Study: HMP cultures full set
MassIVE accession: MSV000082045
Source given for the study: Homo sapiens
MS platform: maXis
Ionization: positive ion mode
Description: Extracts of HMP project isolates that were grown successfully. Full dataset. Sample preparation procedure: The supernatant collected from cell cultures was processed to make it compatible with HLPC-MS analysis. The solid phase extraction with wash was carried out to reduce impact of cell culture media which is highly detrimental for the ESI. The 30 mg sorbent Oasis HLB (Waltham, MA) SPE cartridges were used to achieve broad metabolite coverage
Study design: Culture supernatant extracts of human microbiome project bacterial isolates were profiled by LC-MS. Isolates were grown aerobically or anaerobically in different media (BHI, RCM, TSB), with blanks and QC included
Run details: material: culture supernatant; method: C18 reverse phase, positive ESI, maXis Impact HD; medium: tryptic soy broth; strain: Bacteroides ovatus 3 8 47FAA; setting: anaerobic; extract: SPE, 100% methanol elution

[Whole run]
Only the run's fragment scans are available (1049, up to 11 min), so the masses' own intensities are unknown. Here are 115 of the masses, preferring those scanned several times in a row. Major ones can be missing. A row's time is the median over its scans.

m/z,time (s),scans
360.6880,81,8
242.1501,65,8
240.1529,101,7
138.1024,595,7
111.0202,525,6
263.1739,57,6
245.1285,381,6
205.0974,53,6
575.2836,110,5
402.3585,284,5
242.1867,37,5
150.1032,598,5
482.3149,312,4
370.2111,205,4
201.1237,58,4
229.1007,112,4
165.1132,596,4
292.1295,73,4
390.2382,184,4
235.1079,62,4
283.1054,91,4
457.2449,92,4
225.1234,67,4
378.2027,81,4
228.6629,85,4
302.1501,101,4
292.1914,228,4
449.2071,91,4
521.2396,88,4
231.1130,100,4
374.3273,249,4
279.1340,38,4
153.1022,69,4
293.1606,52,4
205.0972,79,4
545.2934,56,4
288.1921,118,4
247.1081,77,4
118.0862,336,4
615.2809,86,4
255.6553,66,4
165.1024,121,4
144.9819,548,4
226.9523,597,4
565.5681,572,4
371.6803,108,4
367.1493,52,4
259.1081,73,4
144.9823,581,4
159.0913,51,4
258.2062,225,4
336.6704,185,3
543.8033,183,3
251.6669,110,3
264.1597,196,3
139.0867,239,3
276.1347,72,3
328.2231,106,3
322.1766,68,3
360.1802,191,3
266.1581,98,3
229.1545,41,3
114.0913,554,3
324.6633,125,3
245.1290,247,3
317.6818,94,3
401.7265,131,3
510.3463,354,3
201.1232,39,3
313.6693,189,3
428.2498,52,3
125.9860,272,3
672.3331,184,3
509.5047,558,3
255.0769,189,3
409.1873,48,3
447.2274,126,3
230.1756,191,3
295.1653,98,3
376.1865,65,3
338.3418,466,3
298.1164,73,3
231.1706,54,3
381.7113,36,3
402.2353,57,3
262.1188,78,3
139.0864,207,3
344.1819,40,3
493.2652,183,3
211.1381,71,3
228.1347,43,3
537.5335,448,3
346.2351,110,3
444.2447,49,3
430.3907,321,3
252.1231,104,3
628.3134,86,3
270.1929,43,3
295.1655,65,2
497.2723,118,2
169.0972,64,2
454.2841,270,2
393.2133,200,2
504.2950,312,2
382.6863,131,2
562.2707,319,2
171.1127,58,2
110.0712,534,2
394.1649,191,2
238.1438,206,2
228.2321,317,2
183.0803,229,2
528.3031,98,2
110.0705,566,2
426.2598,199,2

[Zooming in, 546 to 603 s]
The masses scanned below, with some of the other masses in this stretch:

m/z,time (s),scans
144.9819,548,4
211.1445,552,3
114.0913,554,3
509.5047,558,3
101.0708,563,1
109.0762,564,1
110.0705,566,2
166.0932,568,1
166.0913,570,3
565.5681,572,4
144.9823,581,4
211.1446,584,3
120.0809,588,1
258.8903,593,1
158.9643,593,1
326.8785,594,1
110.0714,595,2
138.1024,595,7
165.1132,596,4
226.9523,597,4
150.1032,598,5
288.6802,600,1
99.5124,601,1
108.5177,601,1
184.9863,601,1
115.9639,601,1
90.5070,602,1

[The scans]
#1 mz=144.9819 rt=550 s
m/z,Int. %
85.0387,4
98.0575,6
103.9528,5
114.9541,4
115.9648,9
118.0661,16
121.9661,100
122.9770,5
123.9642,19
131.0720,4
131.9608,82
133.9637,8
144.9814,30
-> Reads as inorganic or metal-containing ion.

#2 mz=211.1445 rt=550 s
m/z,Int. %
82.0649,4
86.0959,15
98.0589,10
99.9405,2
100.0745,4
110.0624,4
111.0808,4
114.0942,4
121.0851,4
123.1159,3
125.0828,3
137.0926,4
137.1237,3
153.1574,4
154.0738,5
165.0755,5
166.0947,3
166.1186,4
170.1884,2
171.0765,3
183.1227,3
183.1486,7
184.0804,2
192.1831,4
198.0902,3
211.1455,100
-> Mass differences fit CO to 183.1486. Low-mass fragments fit 123.1159 C9H15+, 111.0808 C7H11O+, 86.0959 C5H12N+, 82.0649 C5H8N+. Candidate ion formulas, none certain: C11H19N2O2+ 0.24. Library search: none.

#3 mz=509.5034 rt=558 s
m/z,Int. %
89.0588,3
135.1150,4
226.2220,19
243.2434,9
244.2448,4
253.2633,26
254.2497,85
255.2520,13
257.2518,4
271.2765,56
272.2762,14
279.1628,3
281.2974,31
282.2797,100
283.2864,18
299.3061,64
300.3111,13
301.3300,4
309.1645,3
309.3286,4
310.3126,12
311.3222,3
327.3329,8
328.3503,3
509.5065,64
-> The ion is C32H65N2O2+. A better scan would help confirm this.

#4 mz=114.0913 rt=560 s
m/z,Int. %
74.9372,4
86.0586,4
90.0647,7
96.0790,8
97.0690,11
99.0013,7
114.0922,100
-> Likely formula C6H11NO ([M+H]+, ion C6H12NO+).

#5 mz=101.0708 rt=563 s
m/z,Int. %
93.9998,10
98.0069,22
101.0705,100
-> Tentative composition C4H9N2O+.

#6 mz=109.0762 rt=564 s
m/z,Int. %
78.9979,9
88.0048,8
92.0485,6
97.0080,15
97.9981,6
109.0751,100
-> Likely formula C6H8N2 ([M+H]+, ion C6H9N2+).

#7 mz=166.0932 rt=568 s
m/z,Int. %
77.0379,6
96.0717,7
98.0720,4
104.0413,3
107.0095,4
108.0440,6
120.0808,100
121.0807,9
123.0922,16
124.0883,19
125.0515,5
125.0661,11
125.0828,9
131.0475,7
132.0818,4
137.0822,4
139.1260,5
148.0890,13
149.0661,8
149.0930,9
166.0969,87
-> No formula scored well. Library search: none.

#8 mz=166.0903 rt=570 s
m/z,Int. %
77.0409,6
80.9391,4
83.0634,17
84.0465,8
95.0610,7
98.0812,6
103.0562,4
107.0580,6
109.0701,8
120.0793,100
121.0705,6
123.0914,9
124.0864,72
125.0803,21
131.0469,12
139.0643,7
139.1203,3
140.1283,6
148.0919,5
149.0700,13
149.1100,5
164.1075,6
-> No formula scored well. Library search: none.

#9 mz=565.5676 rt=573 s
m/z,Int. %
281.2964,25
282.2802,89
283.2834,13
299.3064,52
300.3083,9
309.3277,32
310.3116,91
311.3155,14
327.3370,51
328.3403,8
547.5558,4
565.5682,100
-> [M+H]+ of C36H72N2O2; probably N-[2-(hexadecanoylamino)ethyl]octadecanamide, CCCCCCCCCCCCCCCCCC(=O)NCCNC(=O)CCCCCCCCCCCCCCC or a near isomer. Likely class: Fatty Acyls.
Annotated peaks: 282.2802 = C18H36NO+ | 299.3064 = C18H39N2O+ | 310.3116 = C20H40NO+ | 327.3370 = C20H43N2O+ | 565.5682 = C36H73N2O2+ (precursor)

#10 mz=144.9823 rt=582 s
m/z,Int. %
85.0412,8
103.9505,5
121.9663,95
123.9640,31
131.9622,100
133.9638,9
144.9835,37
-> Reads as inorganic or metal-containing ion.

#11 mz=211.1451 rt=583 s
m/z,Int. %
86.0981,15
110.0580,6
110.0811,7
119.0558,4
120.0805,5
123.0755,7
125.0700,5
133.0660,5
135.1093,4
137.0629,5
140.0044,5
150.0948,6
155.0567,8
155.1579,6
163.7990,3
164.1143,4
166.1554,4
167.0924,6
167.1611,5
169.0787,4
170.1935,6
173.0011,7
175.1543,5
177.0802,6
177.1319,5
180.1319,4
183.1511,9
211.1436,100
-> The ion is C11H19N2O2+. A better scan would help confirm this.

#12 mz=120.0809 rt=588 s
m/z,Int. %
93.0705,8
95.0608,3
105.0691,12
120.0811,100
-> The ion is C8H10N+.

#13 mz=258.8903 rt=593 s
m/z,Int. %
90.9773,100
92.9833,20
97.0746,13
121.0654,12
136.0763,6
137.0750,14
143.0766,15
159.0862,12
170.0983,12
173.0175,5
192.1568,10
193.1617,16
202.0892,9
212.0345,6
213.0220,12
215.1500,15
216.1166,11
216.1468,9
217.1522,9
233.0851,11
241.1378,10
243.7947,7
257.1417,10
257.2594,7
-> No formula scored well. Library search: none.

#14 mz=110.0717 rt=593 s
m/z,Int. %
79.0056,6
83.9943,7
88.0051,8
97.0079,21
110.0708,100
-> Tentative composition C5H8N3+.

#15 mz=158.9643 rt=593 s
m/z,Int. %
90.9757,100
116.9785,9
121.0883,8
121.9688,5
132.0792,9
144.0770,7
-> Reads as salt cluster ion. A better scan would help confirm this.

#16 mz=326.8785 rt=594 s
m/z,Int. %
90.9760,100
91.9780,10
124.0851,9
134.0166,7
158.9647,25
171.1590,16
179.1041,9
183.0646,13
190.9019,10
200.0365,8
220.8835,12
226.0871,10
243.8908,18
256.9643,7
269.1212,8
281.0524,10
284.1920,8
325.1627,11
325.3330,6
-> Likely salt cluster ion: C2H4O4Cl2F3Na3K+. A better scan would help confirm this.

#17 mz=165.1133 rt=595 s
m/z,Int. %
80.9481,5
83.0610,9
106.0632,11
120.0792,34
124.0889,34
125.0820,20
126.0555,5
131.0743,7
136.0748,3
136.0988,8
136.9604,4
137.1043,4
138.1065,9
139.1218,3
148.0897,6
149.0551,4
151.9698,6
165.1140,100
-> Tentative composition C8H13N4+.

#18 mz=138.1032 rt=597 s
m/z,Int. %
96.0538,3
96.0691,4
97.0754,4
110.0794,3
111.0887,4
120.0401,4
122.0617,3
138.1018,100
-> The ion is C7H12N3+.

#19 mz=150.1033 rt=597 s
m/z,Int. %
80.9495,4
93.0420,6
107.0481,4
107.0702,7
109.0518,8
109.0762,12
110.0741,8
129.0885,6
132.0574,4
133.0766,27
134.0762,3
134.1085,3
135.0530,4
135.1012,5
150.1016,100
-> The ion is C8H12N3+. A better scan would help confirm this.

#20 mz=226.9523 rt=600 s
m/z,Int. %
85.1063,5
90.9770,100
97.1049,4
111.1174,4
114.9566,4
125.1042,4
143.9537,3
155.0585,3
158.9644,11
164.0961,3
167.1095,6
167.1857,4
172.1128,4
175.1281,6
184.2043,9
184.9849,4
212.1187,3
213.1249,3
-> Reads as salt cluster ion.

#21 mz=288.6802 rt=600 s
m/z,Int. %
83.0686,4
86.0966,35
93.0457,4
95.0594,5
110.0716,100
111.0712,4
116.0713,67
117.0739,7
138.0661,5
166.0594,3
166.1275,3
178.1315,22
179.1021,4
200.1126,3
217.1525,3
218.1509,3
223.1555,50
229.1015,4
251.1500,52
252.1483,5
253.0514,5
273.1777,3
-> Low-mass fragments fit 86.0966 C5H12N+. No formula scored well. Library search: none.

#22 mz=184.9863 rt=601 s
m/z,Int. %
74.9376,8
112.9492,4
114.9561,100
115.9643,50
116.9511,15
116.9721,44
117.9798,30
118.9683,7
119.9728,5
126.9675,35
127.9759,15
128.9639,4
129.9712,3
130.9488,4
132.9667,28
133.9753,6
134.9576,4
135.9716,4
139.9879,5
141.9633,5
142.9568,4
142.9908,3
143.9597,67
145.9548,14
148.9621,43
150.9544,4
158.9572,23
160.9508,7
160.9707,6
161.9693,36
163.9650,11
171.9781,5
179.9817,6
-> Reads as inorganic or metal-containing ion.

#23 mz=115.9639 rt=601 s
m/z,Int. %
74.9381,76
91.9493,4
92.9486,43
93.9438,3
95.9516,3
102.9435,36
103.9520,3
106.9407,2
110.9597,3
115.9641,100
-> Reads as inorganic or metal-containing ion.

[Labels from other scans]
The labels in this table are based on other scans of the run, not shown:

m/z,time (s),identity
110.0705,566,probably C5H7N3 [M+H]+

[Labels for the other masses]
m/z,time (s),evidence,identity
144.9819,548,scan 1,probably an inorganic or metal-containing ion
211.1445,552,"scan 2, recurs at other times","unknown (perhaps background, or a peak's tail)"
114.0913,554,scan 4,probably C6H11NO [M+H]+
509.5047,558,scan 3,probably C32H65N2O2+
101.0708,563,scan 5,tentatively C4H9N2O+
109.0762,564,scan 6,probably C6H8N2 [M+H]+
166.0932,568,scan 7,unknown
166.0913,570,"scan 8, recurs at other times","unknown (perhaps background, or a peak's tail)"
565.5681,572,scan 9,"likely N-[2-(hexadecanoylamino)ethyl]octadecanamide or an isomer, C36H72N2O2 [M+H]+, usually a lab contaminant"
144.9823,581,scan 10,probably an inorganic or metal-containing ion
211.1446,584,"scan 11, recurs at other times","probably C11H19N2O2+ (perhaps background, or a peak's tail)"
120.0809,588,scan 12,probably C8H10N+
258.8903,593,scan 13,unknown
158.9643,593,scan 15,probably a salt cluster ion
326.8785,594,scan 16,probably a salt cluster ion
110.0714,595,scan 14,tentatively C5H8N3+
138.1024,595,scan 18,probably C7H12N3+
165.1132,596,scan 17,tentatively C8H13N4+
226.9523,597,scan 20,probably a salt cluster ion
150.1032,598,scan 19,probably C8H12N3+
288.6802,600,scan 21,unknown
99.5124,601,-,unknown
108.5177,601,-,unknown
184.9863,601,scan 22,probably an inorganic or metal-containing ion
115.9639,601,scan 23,probably an inorganic or metal-containing ion
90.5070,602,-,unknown